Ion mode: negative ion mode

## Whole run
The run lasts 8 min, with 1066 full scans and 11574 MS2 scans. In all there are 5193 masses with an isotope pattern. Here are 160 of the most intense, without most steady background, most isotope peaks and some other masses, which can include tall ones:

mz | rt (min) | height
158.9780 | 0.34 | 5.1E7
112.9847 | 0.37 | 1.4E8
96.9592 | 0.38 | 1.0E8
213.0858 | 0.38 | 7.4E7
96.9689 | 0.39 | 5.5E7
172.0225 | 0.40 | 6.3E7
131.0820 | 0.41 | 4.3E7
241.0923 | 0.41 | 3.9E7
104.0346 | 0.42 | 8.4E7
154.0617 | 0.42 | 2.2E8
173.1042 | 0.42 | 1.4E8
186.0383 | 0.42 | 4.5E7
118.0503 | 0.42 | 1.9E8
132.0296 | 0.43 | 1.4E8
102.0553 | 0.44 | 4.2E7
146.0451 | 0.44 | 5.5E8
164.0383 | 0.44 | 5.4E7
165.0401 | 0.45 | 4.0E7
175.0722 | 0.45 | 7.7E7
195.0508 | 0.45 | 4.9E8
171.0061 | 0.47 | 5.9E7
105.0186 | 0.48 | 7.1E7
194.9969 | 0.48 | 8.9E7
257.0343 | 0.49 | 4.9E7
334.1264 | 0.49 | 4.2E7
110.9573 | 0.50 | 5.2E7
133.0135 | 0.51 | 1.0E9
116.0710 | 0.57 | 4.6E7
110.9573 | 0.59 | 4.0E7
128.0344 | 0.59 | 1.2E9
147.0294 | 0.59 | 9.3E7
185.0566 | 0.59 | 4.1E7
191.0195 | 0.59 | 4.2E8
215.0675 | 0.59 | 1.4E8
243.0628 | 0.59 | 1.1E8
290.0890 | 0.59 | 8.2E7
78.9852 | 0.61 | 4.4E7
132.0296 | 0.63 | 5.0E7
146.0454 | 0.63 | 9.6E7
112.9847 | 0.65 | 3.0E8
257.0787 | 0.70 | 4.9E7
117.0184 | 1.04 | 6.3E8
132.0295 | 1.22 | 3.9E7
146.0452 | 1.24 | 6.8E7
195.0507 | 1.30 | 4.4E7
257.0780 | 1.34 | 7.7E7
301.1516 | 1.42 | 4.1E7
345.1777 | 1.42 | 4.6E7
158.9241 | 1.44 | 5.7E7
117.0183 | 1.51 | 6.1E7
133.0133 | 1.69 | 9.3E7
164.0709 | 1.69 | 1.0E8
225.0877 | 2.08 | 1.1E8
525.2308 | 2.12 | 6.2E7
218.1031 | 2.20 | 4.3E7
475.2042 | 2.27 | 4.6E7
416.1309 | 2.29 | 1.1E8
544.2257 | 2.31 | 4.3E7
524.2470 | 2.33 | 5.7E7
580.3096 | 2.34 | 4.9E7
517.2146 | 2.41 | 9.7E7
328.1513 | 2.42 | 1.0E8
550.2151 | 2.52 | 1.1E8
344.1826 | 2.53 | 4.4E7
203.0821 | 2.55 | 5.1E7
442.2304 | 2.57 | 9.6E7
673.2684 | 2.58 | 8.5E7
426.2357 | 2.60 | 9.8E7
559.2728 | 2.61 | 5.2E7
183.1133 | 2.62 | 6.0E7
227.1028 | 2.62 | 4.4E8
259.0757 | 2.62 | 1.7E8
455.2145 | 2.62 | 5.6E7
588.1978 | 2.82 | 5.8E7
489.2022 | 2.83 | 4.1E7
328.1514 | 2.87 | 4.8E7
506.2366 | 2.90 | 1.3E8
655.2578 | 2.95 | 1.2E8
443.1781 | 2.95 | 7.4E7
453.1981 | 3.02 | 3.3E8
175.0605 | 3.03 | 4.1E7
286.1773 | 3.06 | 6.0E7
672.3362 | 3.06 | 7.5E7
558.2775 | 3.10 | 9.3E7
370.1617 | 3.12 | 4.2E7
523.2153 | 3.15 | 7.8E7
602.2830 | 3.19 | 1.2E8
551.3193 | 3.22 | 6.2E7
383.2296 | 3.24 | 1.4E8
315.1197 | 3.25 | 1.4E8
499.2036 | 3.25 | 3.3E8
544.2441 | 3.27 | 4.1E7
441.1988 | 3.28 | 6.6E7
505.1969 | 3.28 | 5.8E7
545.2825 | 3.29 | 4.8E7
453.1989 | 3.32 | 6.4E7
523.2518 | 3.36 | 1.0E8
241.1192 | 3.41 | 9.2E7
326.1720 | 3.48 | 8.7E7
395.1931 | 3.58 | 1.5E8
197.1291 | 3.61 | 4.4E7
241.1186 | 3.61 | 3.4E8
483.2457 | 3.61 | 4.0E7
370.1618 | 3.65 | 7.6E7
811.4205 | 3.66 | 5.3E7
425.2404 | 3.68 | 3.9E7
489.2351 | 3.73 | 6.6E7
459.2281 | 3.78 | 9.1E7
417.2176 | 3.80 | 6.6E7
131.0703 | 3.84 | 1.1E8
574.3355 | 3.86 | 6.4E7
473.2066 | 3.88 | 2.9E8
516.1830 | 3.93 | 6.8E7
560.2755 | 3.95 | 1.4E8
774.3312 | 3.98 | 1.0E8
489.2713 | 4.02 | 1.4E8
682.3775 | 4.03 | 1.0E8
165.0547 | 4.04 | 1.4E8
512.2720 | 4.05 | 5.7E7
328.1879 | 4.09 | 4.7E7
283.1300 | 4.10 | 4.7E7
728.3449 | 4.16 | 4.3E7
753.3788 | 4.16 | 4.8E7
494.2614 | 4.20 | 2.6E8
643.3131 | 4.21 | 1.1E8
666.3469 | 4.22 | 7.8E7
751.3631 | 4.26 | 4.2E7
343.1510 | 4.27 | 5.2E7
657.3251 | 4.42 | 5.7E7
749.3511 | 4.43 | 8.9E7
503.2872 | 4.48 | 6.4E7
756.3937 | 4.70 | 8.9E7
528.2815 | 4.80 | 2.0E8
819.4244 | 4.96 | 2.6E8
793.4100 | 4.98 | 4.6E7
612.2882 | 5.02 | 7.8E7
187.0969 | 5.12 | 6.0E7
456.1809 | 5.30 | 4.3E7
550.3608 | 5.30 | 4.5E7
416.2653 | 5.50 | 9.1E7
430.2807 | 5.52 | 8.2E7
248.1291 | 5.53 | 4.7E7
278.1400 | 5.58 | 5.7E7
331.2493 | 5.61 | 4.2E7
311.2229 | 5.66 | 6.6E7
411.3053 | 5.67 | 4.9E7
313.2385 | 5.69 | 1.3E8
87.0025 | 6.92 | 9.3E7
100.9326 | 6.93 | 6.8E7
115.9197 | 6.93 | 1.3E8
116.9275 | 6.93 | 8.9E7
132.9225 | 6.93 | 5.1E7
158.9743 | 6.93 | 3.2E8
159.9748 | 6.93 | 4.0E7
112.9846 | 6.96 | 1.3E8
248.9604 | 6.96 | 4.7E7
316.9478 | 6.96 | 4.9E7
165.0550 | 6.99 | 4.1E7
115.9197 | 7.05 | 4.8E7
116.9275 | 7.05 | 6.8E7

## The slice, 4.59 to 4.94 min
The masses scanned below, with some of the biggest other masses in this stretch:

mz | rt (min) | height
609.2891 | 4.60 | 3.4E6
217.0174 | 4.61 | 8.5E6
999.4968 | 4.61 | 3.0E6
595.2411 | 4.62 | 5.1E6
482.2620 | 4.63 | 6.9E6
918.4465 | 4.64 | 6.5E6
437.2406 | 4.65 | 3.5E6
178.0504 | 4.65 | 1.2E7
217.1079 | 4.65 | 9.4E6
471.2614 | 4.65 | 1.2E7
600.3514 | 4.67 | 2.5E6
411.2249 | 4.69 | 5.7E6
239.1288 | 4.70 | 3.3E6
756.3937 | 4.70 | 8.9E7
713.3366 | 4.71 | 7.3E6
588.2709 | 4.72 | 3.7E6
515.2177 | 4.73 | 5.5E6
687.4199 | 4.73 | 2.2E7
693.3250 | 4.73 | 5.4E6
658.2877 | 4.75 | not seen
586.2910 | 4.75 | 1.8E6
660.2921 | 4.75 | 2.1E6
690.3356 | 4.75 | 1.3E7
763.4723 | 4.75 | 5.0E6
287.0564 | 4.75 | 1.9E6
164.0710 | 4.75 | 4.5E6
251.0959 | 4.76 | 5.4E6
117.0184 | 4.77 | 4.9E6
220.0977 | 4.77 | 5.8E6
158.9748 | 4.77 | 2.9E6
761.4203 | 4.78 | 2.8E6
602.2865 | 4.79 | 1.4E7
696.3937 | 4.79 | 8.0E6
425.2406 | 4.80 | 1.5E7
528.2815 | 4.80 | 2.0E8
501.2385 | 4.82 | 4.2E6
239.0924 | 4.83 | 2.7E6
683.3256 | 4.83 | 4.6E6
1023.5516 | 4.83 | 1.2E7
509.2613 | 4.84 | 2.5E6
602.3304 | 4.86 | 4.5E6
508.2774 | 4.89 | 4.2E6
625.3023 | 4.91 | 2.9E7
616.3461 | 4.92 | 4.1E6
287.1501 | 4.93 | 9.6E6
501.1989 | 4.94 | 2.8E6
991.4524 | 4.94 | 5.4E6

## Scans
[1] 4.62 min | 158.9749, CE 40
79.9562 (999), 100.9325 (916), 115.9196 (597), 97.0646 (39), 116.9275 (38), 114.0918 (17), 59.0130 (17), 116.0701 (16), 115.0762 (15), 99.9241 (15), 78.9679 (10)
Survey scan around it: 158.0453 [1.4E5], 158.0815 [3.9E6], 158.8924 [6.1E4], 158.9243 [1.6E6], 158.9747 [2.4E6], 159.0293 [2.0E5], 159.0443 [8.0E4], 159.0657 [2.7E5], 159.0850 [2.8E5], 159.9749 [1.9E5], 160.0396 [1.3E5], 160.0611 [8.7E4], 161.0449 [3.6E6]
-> Reads as inorganic or metal-containing ion. Confidence 0.80. The spectrum may be mixed.

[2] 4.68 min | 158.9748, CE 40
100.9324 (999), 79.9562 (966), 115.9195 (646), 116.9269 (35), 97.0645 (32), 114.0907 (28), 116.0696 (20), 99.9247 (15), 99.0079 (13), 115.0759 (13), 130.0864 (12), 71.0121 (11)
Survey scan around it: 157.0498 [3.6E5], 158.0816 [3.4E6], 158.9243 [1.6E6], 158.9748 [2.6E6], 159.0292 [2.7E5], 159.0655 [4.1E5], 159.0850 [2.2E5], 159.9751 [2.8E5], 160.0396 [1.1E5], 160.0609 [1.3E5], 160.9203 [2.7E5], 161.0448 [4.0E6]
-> Reads as inorganic or metal-containing ion. Confidence 0.80.

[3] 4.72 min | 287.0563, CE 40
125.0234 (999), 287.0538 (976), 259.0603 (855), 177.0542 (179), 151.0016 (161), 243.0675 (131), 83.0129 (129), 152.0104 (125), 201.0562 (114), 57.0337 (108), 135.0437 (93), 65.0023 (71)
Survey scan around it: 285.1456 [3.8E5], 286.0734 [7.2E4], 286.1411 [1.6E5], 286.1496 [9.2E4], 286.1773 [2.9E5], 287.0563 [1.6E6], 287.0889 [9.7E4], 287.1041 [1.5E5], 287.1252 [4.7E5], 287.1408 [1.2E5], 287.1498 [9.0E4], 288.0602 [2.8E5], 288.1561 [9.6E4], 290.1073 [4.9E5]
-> Tentatively Dihydrokaempferol, O=C1c2c(O)cc(O)cc2OC(c2ccc(O)cc2)C1O or a related isomer (C15H12O6, [M-H]-). Confidence 0.59.
Ranked candidates for C15H12O6 [M-H]-: Dihydrokaempferol, O=C1c2c(O)cc(O)cc2OC(c2ccc(O)cc2)C1O: 12% | Maesopsin, O=C1c2c(O)cc(O)cc2OC1(O)Cc1ccc(O)cc1: 5% | other: 83%
Peak formulas, by exact mass: 287.0538 = C15H11O6- precursor | 259.0603 = C14H11O5- (loss of CO) | 135.0437 = C8H7O2- | 125.0234 = C6H5O3- | 83.0129 = C4H3O2- | 65.0023 = C4HO- | 57.0337 = C3H5O-

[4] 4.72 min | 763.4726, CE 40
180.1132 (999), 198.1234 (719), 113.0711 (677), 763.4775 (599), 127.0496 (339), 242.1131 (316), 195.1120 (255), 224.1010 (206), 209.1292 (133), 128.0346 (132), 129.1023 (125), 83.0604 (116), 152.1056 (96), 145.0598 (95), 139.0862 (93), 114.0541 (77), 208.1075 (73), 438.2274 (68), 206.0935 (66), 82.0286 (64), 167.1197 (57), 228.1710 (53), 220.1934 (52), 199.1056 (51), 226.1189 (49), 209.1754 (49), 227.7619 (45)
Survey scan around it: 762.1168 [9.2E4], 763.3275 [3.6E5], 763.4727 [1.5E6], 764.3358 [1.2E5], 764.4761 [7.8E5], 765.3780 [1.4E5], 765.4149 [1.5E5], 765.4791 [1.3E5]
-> Fragments with one fitting formula: 145.0598 C5H9N2O3-, 128.0346 C5H6NO3-, 113.0711 C5H9N2O-.

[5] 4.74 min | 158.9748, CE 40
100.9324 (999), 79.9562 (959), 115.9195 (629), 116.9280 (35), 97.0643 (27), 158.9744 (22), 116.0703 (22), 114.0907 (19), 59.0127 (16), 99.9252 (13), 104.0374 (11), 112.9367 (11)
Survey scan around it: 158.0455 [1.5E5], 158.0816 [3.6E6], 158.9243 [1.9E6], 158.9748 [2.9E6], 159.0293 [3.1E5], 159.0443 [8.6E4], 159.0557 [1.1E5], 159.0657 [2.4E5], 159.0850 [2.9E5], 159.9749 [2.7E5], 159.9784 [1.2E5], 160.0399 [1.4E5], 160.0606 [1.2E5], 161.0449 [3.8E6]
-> Reads as inorganic or metal-containing ion. Confidence 0.80. The spectrum may be mixed.

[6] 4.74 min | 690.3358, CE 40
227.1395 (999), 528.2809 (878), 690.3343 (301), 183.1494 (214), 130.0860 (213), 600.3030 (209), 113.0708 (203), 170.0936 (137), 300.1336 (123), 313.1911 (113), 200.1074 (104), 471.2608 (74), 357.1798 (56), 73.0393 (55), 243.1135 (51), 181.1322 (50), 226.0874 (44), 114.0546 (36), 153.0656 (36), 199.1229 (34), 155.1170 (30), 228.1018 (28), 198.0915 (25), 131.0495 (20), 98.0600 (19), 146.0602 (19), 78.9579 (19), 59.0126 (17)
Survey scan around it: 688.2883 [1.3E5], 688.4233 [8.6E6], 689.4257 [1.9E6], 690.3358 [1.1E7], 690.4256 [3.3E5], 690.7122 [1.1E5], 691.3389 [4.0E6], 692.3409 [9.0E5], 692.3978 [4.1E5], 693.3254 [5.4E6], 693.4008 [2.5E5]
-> Likely formula C33H49N5O11 ([M-H]-, ion C33H48N5O11-). Confidence 0.82.
Ranked candidates for C33H49N5O11 [M-H]-: CC(C)CC(NC(=O)C1CCCN1C(=O)C(Cc1ccccc1)NC(=O)C1CCCN1C(=O)CNCC(=O)C(O)C(O)C(O)CO)C(=O)O (in silico): 9% | CCC(C)C(NC(=O)C1CCCN1C(=O)C(Cc1ccccc1)NC(=O)C1CCCN1C(=O)CNCC(=O)C(O)C(O)C(O)CO)C(=O)O (in silico): 5% | other: 86%
Peak formulas, by exact mass: 690.3343 = C33H48N5O11- precursor | 600.3030 = C30H42N5O8- (loss of C3H6O3) | 300.1336 = C16H18N3O3- | 243.1135 = C14H15N2O2- | 227.1395 = C11H19N2O3- | 200.1074 = C13H14NO- | 183.1494 = C10H19N2O- | 181.1322 = C10H17N2O- | 130.0860 = C6H12NO2- | 113.0708 = C5H9N2O- | 73.0393 = C2H5N2O-

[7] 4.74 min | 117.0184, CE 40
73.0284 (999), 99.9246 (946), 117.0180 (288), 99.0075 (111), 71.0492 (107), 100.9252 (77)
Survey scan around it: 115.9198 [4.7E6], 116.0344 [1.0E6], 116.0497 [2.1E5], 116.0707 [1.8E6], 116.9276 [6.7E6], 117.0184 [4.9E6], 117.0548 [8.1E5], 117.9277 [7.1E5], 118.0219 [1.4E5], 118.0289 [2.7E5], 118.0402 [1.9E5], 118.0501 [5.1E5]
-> [M-H]- of C4H6O4; best candidate, uncertain: Succinic acid, O=C(O)CCC(=O)O. Confidence 0.65. The spectrum may be mixed.
Ranked candidates for C4H6O4 [M-H]-: Succinic acid, O=C(O)CCC(=O)O: 65% | other: 35%
Peak formulas, by exact mass: 117.0180 = C4H5O4- precursor | 99.0075 = C4H3O3- (loss of H2O) | 73.0284 = C3H5O2- (loss of CO2)

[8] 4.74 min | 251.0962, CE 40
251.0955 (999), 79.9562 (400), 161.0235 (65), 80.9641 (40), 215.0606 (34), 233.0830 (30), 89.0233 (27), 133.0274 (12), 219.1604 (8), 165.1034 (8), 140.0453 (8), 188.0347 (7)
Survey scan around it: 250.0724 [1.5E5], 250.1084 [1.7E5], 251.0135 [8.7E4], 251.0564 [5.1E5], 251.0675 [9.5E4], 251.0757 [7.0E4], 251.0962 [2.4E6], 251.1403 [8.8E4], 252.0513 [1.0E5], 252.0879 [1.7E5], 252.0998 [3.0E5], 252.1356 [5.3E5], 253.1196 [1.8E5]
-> Likely formula C10H20O5S ([M-H]-, ion C10H19O5S-). Confidence 0.98.
Ranked candidates for C10H20O5S [M-H]-: 10-sulfodecanoic acid, O=C(O)CCCCCCCCCS(=O)(=O)O (in silico): 17% | other: 83%
Peak formulas, by exact mass: 251.0955 = C10H19O5S- precursor | 233.0830 = C10H17O4S- (loss of H2O) | 89.0233 = C3H5O3- | 80.9641 = HO3S-

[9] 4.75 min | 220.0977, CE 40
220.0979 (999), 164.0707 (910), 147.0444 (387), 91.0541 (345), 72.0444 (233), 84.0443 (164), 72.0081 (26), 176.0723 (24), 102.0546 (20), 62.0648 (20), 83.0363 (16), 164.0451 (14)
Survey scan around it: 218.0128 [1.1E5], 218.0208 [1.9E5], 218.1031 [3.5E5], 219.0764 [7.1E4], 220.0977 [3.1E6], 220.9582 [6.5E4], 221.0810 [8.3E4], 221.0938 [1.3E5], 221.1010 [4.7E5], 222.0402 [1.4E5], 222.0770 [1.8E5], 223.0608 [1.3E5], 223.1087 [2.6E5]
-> Composition C12H14NO3-; not identified further. Confidence 1.00. Likely class: Carboxylic acids and derivatives.
Peak formulas, by exact mass: 220.0979 = C12H14NO3- precursor | 164.0707 = C9H10NO2- (loss of C3H4O) | 147.0444 = C9H7O2- (loss of C3H7NO) | 91.0541 = C7H7- | 84.0443 = C4H6NO- | 72.0444 = C3H6NO-

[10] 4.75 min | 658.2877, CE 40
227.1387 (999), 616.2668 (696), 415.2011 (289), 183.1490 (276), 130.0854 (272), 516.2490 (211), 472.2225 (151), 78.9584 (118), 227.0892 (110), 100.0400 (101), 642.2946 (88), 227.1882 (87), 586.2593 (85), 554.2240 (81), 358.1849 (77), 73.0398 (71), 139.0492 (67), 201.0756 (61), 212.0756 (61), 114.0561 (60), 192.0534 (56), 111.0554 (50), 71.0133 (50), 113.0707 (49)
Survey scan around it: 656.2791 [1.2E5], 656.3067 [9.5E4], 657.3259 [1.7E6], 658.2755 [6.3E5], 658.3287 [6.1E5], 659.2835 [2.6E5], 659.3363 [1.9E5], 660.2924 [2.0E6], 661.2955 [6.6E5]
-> Fragments with one fitting formula: 114.0561 C5H8NO2-, 100.0400 C4H6NO2-, 73.0398 C2H5N2O-.

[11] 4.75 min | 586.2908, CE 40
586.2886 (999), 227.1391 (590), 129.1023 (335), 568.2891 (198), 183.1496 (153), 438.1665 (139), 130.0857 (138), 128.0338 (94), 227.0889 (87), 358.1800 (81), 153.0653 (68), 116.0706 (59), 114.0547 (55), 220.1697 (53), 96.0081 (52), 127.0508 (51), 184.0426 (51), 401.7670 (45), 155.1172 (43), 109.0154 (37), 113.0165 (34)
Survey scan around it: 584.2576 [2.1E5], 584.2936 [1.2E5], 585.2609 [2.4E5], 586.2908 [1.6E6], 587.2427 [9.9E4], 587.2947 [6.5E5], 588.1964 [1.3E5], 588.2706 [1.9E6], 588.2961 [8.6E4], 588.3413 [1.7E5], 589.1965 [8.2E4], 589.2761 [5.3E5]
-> Fragments with one fitting formula: 116.0706 C5H10NO2-, 96.0081 C4H2NO2-.

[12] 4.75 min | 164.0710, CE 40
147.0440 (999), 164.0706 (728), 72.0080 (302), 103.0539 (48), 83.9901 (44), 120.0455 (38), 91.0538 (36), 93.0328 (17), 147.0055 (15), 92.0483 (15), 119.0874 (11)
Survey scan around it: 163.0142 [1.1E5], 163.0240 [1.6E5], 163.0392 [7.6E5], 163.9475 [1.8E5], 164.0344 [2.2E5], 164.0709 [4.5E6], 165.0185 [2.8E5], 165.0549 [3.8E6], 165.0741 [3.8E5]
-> Composition C9H10NO2-; not identified further. Confidence 1.00. Likely class: Carboxylic acids and derivatives.
Peak formulas, by exact mass: 164.0706 = C9H10NO2- precursor | 147.0440 = C9H7O2- (loss of NH3) | 103.0539 = C8H7- (loss of CH3NO2) | 72.0080 = C2H2NO2- (loss of C7H8)

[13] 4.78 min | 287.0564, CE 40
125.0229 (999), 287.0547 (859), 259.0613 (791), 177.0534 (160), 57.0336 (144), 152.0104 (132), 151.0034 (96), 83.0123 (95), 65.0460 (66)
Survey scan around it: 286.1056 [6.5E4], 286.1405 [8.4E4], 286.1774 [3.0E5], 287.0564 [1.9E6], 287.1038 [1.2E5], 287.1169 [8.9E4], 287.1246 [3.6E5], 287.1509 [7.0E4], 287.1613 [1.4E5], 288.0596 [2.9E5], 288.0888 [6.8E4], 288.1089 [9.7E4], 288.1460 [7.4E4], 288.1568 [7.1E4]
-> Tentatively Dihydrokaempferol, O=C1c2c(O)cc(O)cc2OC(c2ccc(O)cc2)C1O or a related isomer (C15H12O6, [M-H]-). Confidence 0.58.
Ranked candidates for C15H12O6 [M-H]-: Dihydrokaempferol, O=C1c2c(O)cc(O)cc2OC(c2ccc(O)cc2)C1O: 12% | Maesopsin, O=C1c2c(O)cc(O)cc2OC1(O)Cc1ccc(O)cc1: 5% | other: 83%
Peak formulas, by exact mass: 287.0547 = C15H11O6- precursor | 125.0229 = C6H5O3- | 83.0123 = C4H3O2- | 57.0336 = C3H5O-

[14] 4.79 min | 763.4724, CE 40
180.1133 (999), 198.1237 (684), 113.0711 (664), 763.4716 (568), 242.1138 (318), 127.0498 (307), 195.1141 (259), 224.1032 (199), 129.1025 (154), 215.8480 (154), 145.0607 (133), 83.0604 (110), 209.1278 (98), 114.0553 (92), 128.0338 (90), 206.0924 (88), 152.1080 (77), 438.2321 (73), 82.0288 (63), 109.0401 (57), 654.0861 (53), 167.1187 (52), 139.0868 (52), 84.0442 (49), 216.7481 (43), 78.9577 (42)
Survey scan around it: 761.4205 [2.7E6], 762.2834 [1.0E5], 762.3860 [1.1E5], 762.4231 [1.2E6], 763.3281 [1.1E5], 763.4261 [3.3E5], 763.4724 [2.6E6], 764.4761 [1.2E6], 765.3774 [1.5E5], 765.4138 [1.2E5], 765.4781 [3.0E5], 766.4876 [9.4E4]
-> Fragments with one fitting formula: 167.1187 C9H15N2O-, 152.1080 C9H14NO-, 114.0553 C5H8NO2-, 113.0711 C5H9N2O-.

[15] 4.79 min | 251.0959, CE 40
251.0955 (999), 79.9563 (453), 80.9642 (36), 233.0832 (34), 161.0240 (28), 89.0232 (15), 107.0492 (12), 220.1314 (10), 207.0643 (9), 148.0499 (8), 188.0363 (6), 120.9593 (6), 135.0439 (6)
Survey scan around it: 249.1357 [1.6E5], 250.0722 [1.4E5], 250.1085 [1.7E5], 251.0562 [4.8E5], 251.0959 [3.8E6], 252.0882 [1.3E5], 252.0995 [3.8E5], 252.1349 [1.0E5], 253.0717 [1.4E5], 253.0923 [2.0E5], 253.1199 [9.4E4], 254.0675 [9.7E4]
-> Likely formula C10H20O5S ([M-H]-, ion C10H19O5S-). Confidence 0.98.
Ranked candidates for C10H20O5S [M-H]-: 10-sulfodecanoic acid, O=C(O)CCCCCCCCCS(=O)(=O)O (in silico): 17% | other: 83%
Peak formulas, by exact mass: 251.0955 = C10H19O5S- precursor | 233.0832 = C10H17O4S- (loss of H2O) | 80.9642 = HO3S-

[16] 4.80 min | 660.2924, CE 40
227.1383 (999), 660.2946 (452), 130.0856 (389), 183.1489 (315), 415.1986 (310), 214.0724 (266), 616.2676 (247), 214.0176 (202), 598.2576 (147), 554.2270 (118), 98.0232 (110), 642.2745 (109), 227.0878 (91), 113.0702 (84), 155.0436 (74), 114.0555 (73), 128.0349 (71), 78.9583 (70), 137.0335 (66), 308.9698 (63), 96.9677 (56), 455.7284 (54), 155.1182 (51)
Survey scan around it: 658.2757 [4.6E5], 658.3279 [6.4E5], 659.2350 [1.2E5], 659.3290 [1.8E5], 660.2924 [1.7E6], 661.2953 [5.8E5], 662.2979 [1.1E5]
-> Precursor loses H2O to 642.2745. Fragments with one fitting formula: 114.0555 C5H8NO2-.

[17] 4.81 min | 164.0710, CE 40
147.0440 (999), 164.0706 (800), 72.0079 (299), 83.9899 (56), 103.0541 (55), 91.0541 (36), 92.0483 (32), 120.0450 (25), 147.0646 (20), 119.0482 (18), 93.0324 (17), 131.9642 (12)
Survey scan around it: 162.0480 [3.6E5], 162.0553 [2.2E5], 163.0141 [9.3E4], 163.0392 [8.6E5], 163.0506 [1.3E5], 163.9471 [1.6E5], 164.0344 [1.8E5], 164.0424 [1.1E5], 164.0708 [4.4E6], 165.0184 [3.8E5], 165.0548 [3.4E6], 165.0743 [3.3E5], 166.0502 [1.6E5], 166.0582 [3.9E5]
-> Composition C9H10NO2-; not identified further. Confidence 1.00. Likely class: Carboxylic acids and derivatives.
Peak formulas, by exact mass: 164.0706 = C9H10NO2- precursor | 147.0440 = C9H7O2- (loss of NH3) | 103.0541 = C8H7- (loss of CH3NO2) | 72.0079 = C2H2NO2- (loss of C7H8)

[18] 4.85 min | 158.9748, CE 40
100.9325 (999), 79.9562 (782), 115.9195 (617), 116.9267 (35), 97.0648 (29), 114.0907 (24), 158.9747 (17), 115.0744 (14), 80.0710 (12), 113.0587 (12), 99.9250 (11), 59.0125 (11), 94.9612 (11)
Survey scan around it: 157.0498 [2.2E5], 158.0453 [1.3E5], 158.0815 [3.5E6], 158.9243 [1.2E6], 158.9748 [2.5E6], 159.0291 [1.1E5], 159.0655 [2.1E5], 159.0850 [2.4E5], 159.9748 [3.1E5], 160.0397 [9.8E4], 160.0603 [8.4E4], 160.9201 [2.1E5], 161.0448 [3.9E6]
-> Reads as inorganic or metal-containing ion. Confidence 0.80.

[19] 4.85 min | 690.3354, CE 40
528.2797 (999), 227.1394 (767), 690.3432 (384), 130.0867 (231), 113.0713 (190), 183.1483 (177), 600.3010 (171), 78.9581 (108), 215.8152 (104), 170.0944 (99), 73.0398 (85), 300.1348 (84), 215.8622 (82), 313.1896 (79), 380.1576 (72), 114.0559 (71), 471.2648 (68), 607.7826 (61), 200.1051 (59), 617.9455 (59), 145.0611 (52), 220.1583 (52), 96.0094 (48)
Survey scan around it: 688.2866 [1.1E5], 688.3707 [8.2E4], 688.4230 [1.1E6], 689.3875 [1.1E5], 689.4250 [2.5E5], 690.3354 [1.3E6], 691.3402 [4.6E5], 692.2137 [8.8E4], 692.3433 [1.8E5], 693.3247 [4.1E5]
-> Likely formula C33H49N5O11 ([M-H]-, ion C33H48N5O11-). Confidence 0.82.
Ranked candidates for C33H49N5O11 [M-H]-: CC(C)CC(NC(=O)C1CCCN1C(=O)C(Cc1ccccc1)NC(=O)C1CCCN1C(=O)CNCC(=O)C(O)C(O)C(O)CO)C(=O)O (in silico): 9% | CCC(C)C(NC(=O)C1CCCN1C(=O)C(Cc1ccccc1)NC(=O)C1CCCN1C(=O)CNCC(=O)C(O)C(O)C(O)CO)C(=O)O (in silico): 5% | other: 86%
Peak formulas, by exact mass: 600.3010 = C30H42N5O8- (loss of C3H6O3) | 528.2797 = C27H38N5O6- | 313.1896 = C19H25N2O2- | 227.1394 = C11H19N2O3- | 183.1483 = C10H19N2O- | 145.0611 = C5H9N2O3- | 130.0867 = C6H12NO2- | 114.0559 = C5H8NO2- | 113.0713 = C5H9N2O- | 96.0094 = C4H2NO2- | 73.0398 = C2H5N2O-

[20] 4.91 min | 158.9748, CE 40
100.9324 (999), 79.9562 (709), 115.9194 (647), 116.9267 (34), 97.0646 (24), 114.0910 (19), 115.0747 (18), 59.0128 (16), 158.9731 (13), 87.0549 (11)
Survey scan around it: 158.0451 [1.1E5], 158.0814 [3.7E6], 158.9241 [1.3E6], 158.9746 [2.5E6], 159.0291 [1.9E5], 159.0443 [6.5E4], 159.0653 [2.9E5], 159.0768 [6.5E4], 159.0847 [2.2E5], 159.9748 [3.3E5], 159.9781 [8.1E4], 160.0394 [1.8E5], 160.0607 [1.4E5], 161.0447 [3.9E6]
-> Reads as inorganic or metal-containing ion. Confidence 0.80.

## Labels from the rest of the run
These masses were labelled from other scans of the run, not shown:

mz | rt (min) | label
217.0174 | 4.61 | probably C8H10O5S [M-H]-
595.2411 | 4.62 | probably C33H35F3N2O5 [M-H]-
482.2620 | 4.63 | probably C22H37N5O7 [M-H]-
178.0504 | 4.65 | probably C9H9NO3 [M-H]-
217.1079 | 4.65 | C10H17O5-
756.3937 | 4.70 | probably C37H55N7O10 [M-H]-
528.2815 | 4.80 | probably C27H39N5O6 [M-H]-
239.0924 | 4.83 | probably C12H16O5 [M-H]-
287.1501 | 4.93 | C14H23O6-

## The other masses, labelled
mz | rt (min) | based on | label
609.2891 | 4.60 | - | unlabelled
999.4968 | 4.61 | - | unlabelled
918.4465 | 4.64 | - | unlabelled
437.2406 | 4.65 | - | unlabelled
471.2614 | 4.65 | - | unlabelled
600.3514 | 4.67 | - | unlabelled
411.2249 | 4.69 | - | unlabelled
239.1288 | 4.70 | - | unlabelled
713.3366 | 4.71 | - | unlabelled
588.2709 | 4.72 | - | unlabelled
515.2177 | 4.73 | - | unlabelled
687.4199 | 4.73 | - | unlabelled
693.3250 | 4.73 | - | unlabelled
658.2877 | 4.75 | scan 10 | unlabelled
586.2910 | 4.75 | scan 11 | unlabelled
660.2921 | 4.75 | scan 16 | unlabelled
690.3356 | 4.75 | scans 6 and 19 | probably C33H49N5O11 [M-H]-
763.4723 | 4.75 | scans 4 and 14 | unlabelled
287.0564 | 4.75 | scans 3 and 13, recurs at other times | tentatively Dihydrokaempferol or an isomer, C15H12O6 [M-H]- (perhaps background, or a peak's tail)
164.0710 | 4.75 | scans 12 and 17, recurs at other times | C9H10NO2- (perhaps background, or a peak's tail)
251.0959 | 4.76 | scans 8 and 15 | probably C10H20O5S [M-H]-
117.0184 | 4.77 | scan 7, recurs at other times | tentatively Succinic acid, C4H6O4 [M-H]- (the spectrum may be mixed) (perhaps background, or a peak's tail)
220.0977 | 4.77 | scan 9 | C12H14NO3-
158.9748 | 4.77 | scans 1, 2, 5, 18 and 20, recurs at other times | probably an inorganic or metal-containing ion (perhaps background, or a peak's tail)
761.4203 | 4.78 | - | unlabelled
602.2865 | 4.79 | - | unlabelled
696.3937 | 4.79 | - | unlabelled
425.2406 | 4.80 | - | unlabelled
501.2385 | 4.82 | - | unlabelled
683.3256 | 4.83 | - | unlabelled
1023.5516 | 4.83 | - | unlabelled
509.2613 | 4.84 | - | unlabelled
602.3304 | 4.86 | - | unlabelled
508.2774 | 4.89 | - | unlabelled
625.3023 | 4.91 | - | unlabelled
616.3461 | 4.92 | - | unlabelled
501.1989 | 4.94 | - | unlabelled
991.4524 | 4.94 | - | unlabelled